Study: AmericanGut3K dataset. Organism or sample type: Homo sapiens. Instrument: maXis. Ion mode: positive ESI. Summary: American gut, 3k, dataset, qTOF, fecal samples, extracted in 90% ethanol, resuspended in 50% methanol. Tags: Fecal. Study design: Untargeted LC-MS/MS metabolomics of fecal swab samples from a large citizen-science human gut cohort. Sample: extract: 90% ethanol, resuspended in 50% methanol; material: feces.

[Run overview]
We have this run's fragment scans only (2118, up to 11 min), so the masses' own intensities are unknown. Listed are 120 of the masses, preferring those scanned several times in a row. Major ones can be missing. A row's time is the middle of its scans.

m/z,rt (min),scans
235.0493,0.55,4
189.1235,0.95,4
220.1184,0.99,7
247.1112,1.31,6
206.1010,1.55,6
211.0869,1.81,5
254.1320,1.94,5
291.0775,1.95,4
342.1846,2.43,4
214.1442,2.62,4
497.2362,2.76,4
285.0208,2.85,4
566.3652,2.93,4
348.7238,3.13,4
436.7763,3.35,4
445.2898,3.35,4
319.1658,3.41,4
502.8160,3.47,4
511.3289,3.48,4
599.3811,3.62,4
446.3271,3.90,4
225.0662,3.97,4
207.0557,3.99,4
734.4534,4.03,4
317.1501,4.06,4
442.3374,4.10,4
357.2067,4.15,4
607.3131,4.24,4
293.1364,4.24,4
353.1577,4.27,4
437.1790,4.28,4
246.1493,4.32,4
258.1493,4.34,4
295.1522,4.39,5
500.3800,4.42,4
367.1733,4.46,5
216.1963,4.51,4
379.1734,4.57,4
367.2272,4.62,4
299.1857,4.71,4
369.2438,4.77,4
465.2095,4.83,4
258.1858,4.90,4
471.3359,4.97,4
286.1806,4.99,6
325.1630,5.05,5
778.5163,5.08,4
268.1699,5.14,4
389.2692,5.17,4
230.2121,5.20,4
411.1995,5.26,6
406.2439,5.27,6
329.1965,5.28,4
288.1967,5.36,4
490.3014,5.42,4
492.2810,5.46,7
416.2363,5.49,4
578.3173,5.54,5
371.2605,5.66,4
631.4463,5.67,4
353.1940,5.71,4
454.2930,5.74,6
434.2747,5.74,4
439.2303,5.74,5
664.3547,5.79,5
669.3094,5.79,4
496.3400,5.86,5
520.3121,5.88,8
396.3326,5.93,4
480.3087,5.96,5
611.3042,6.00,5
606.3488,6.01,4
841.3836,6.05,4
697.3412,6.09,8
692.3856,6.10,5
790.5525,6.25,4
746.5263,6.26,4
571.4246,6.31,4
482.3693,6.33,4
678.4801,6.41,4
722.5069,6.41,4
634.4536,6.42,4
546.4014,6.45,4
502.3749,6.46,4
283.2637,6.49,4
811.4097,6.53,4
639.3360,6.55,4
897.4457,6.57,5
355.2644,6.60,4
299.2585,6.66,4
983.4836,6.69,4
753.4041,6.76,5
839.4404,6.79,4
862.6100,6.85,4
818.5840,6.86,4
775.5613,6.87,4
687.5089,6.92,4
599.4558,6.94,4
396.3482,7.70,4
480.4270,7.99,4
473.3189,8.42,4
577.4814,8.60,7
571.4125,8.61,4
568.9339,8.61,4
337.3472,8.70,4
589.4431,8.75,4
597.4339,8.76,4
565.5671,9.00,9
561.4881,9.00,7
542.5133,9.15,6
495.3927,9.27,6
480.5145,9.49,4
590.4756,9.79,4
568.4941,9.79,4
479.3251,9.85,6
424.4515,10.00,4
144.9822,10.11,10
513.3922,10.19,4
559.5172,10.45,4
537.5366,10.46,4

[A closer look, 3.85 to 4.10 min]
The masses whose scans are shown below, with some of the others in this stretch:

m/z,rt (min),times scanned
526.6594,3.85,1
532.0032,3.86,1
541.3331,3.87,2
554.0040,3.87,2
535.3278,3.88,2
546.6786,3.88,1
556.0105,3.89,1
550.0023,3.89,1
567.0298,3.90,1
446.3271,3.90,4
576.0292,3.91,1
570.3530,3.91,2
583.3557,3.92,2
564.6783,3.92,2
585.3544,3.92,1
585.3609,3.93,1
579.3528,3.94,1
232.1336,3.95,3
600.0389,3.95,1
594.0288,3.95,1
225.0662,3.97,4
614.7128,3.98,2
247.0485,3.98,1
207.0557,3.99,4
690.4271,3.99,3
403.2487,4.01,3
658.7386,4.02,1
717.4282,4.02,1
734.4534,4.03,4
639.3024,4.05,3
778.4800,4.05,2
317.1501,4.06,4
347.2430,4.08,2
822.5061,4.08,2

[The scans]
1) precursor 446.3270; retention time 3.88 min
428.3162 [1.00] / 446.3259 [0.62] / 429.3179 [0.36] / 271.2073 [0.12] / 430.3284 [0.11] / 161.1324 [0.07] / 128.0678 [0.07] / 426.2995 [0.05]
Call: The ion is C27H44NO4+. This scan alone may not settle the call.
Peaks:
  446.3259 precursor
  428.3162 C27H42NO3+ (H2O lost)
  161.1324 C12H17+

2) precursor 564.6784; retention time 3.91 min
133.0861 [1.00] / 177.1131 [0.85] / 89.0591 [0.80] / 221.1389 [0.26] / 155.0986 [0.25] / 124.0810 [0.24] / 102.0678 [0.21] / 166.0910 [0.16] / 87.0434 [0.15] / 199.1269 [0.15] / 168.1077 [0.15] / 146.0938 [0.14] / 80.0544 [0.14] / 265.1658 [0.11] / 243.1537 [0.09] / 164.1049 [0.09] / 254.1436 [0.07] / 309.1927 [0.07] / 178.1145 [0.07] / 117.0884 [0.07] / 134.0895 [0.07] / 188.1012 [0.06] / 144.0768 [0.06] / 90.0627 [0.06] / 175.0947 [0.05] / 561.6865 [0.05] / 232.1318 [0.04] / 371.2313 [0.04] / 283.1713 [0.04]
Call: Low-mass fragments fit 144.0768 C5H10N3O2+, 133.0861 C6H13O3+, 87.0434 C4H7O2+. Often a marker: 133.0861 (polyethylene glycol unit); isomers are possible.

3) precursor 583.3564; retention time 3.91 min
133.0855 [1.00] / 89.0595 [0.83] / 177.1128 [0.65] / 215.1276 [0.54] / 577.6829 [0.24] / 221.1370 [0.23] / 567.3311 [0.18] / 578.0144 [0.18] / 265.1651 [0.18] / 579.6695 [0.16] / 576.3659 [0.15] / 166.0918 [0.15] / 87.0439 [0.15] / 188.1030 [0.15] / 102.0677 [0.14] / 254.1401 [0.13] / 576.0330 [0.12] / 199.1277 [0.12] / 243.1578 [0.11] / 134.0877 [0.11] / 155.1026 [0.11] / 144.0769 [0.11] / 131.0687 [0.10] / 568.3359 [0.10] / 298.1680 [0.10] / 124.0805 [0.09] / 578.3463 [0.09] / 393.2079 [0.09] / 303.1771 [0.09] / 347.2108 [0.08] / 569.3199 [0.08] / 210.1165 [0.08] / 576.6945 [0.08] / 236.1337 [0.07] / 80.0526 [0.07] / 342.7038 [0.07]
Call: Low-mass fragments fit 144.0769 C5H10N3O2+, 133.0855 C6H13O3+, 89.0595 C4H9O2+, 87.0439 C4H7O2+. Often a marker: 133.0855 (polyethylene glycol unit), 89.0595 (polyethylene glycol unit); isomers are possible.

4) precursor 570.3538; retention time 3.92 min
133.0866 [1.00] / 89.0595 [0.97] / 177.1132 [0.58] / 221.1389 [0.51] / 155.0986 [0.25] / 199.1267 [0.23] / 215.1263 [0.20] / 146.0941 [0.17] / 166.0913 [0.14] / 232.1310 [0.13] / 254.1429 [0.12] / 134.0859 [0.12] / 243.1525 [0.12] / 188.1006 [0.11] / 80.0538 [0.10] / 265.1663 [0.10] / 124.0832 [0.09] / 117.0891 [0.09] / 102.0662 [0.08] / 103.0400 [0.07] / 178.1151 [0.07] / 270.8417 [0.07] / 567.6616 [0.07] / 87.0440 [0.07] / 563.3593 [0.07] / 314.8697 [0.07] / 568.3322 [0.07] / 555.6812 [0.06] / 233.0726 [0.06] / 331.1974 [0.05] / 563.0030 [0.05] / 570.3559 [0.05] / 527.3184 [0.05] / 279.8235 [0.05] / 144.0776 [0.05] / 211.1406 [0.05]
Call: Low-mass fragments fit 102.0662 C3H8N3O+, 89.0595 C4H9O2+, 87.0440 C4H7O2+. Often a marker: 89.0595 (polyethylene glycol unit); isomers are possible.

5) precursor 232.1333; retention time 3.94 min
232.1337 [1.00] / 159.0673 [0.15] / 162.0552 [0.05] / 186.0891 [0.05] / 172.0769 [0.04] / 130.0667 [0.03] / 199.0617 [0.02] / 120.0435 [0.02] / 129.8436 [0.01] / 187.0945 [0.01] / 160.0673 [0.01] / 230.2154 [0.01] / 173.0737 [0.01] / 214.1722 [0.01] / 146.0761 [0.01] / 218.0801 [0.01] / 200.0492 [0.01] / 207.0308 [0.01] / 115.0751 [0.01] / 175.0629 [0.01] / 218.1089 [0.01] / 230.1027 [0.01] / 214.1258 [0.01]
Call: Ion C14H18NO2+, likely [M+H]+ of C14H17NO2; structure open. This scan alone may not settle the call.
Peaks:
  232.1337 precursor
  162.0552 C9H8NO2+ (C5H10 lost)
  159.0673 C10H9NO+•
  120.0435 C7H6NO+
  115.0751 C6H11O2+

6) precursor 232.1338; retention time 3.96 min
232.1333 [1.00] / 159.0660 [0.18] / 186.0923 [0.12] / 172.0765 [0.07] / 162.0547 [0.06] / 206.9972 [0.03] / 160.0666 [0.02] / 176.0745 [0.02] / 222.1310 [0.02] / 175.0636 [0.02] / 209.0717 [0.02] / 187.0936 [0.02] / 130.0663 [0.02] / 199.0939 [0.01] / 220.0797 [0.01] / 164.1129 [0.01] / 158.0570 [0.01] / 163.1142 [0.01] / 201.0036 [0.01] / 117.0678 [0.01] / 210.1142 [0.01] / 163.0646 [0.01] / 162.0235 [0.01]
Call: The ion is C14H18NO2+. This scan alone may not settle the call.

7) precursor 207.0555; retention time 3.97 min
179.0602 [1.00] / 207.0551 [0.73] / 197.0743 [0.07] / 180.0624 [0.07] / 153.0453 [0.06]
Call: The ion is C13H7N2O+. This scan alone may not settle the call.
Peaks:
  207.0551 precursor
  179.0602 C12H7N2+ (CO lost)

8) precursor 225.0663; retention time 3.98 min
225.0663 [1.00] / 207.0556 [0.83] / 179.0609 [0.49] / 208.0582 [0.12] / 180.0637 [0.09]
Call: phenazine-1-carboxylic acid, C13H8N2O2, [M+H]+, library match (level 2). SMILES O=C(O)c1cccc2nc3ccccc3nc12.
Peaks:
  225.0663 precursor
  207.0556 C13H7N2O+ (H2O lost)
  179.0609 C12H7N2+ (CH2O2 lost)

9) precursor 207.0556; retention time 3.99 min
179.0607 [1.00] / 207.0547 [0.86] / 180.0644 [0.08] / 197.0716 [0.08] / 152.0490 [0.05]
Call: Appears at about the same time as scan 8, and together they fit one molecule, C13H8N2O2, as [M+H]+ there and [M+H-H2O]+ here. The ion is then C13H7N2O+.
Peaks:
  207.0547 precursor
  179.0607 C12H7N2+ (CO lost)
  152.0490 C11H6N+ (C2HNO lost)

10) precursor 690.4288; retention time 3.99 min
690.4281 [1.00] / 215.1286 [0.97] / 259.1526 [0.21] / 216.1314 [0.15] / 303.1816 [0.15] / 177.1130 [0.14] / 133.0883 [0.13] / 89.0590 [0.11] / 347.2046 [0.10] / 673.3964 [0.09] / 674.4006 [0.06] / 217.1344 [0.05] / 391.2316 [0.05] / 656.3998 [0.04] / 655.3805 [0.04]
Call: Tentative composition C31H64NO15+. This ion alone may not settle the call.

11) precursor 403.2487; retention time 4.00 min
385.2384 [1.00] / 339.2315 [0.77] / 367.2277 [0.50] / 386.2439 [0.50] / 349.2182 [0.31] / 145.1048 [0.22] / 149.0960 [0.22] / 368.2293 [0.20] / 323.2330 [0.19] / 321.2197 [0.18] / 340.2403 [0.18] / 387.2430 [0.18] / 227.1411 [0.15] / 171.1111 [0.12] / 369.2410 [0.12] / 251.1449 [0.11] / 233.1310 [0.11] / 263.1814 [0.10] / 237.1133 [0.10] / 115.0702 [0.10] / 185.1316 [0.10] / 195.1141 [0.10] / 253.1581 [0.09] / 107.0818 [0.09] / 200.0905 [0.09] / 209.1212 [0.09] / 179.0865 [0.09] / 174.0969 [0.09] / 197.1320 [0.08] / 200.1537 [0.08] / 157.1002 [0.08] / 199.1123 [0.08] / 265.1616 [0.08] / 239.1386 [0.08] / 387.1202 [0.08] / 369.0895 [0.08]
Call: The ion is C24H35O5+.

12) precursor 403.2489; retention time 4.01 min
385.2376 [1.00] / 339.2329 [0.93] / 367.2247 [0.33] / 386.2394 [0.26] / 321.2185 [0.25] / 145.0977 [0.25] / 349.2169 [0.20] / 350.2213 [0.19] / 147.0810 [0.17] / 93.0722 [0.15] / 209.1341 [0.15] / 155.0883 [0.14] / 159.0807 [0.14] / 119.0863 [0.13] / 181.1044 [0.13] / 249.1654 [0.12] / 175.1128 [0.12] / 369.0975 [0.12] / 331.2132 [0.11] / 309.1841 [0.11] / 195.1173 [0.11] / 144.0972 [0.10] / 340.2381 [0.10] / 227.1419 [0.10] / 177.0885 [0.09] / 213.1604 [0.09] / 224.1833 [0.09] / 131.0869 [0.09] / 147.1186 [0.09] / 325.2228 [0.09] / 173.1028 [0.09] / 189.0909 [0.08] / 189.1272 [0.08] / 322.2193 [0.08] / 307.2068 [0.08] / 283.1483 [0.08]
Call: The ion is C24H35O5+.

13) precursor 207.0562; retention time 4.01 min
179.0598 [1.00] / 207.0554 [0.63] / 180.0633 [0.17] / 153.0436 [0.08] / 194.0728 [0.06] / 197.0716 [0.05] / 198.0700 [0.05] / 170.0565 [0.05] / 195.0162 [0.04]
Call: Elutes with scan 8, and together they fit one molecule, C13H8N2O2, as [M+H]+ there and [M+H-H2O]+ here. So this ion is probably C13H7N2O+.
Peaks:
  207.0554 precursor
  179.0598 C12H7N2+ (CO lost)

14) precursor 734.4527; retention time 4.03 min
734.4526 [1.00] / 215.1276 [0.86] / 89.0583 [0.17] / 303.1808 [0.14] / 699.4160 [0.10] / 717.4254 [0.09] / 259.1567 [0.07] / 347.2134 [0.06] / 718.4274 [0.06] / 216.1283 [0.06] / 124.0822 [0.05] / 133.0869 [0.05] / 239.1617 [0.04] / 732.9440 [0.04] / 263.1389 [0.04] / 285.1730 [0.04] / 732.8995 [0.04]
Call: Ion C33H68NO16+, likely [M+NH4]+ of C33H64O16; structure open. This scan alone may not settle the call.
Peaks:
  734.4526 precursor
  717.4254 C33H65O16+ (NH3 lost)
  699.4160 C33H63O15+ (H2O + NH3 lost)
  215.1276 C11H19O4+

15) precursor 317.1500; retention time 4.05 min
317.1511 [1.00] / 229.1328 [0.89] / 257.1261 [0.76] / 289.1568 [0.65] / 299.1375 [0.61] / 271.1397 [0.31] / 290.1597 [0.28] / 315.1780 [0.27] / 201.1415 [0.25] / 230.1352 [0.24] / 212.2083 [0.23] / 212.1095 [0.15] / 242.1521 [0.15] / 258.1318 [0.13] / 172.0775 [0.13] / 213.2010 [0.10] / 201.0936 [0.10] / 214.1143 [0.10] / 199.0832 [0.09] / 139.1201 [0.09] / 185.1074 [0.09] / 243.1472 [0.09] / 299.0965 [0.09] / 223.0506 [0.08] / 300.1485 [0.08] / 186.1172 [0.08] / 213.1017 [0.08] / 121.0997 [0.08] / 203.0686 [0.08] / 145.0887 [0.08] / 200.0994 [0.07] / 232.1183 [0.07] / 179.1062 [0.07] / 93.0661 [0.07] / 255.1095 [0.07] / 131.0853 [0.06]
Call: Neutral losses: H2O to 299.1375, C5H8O4 to 185.1074. Low-mass fragments fit 131.0853 C10H11+.

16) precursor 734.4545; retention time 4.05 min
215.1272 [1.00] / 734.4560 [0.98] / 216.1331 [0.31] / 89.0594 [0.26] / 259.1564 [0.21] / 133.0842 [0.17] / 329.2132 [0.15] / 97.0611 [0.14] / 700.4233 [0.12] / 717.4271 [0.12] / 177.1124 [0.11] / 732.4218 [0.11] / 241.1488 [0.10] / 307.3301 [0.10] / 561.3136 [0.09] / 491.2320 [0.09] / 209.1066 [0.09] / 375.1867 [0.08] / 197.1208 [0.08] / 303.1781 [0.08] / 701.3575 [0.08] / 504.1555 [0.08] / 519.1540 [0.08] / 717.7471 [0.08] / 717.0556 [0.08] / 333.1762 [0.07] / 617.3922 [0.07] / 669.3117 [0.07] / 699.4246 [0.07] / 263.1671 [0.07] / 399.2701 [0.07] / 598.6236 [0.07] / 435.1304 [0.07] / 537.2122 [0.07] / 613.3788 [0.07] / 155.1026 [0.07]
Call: The ion is C33H68NO16+. This scan alone may not settle the call.
Peaks:
  734.4560 precursor
  717.4271 C33H65O16+ (NH3 lost)
  613.3788 C29H57O13+
  491.2320 C19H39O14+
  329.2132 C24H27N+•
  259.1564 C16H21NO2+•
  215.1272 C11H19O4+
  177.1124 C8H17O4+
  89.0594 C4H9O2+

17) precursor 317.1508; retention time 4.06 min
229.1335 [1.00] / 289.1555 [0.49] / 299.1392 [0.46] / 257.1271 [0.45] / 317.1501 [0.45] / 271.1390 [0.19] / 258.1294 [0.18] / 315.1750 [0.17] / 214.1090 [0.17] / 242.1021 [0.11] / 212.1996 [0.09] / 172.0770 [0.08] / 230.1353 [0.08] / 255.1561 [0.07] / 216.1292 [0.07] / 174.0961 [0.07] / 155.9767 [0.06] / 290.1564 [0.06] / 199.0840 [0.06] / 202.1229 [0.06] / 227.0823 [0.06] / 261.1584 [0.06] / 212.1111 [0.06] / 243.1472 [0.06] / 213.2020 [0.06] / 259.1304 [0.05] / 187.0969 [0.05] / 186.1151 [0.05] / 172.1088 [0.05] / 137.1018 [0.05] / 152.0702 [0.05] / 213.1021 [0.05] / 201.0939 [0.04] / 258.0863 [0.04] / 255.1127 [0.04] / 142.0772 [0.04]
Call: Tentative composition C17H21N2O4+.
Peaks:
  317.1501 precursor
  299.1392 C17H19N2O3+ (H2O lost)
  261.1584 C15H21N2O2+ (C2O2 lost)
  257.1271 C15H17N2O2+ (C2H4O2 lost)
  255.1127 C15H15N2O2+ (C2H6O2 lost)
  229.1335 C14H17N2O+ (C3H4O3 lost)
  214.1090 C13H14N2O+•
  213.1021 C13H13N2O+
  202.1229 C13H16NO+
  187.0969 C9H15O4+
  152.0702 C8H10NO2+

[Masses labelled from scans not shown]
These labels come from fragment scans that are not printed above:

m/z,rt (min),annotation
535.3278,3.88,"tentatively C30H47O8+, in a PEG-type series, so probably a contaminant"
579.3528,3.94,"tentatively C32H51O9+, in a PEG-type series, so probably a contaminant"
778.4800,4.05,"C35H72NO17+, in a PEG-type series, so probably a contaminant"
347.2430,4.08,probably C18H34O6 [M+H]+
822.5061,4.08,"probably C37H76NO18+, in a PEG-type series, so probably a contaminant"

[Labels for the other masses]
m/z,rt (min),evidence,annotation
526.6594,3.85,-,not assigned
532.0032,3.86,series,"likely a PEG-type polymer or detergent, one of a series 44.026 Da apart in neutral mass"
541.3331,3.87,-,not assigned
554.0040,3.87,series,"likely a PEG-type polymer or detergent, one of a series 44.026 Da apart in neutral mass"
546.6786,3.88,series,"likely a PEG-type polymer or detergent, one of a series 44.026 Da apart in neutral mass"
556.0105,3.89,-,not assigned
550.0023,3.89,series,"likely a PEG-type polymer or detergent, one of a series 44.026 Da apart in neutral mass"
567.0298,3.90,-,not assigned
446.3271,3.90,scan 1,probably C27H44NO4+
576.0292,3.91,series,"likely a PEG-type polymer or detergent, one of a series 44.026 Da apart in neutral mass"
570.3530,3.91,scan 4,not assigned
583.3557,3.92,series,"likely a PEG-type polymer or detergent, one of a series 44.026 Da apart in neutral mass"
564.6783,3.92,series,"likely a PEG-type polymer or detergent, one of a series 44.026 Da apart in neutral mass"
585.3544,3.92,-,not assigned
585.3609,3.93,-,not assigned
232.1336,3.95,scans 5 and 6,probably C14H17NO2 [M+H]+
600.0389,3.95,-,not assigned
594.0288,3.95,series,"likely a PEG-type polymer or detergent, one of a series 44.026 Da apart in neutral mass"
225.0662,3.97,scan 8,"putatively phenazine-1-carboxylic acid, C13H8N2O2 [M+H]+"
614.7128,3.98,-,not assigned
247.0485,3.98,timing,probably [M+Na]+ of the molecule that gives 225.0662 (putatively phenazine-1-carboxylic acid)
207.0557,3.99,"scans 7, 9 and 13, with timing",probably [M+H-H2O]+ of the molecule that gives 225.0662 (putatively phenazine-1-carboxylic acid)
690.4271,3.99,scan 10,"tentatively C31H64NO15+, in a PEG-type series, so probably a contaminant"
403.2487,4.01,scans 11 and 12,probably C24H35O5+
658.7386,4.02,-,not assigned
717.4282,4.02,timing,"probably [M+H]+ of the molecule that gives 734.4534 (C33H64O16), in a PEG-type series, so probably a contaminant"
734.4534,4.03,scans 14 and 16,"probably C33H64O16 [M+NH4]+, in a PEG-type series, so probably a contaminant"
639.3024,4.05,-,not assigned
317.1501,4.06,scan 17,tentatively C17H21N2O4+

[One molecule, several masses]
- At 3.97 min, 3 masses probably come from one molecule, putatively phenazine-1-carboxylic acid (C13H8N2O2): 225.0662 [M+H]+, 247.0485 [M+Na]+ and 207.0557 [M+H-H2O]+.
- At 4.03 min, 2 masses probably come from one molecule, C33H64O16, in a PEG-type series, so probably a contaminant: 734.4534 [M+NH4]+ and 717.4282 [M+H]+.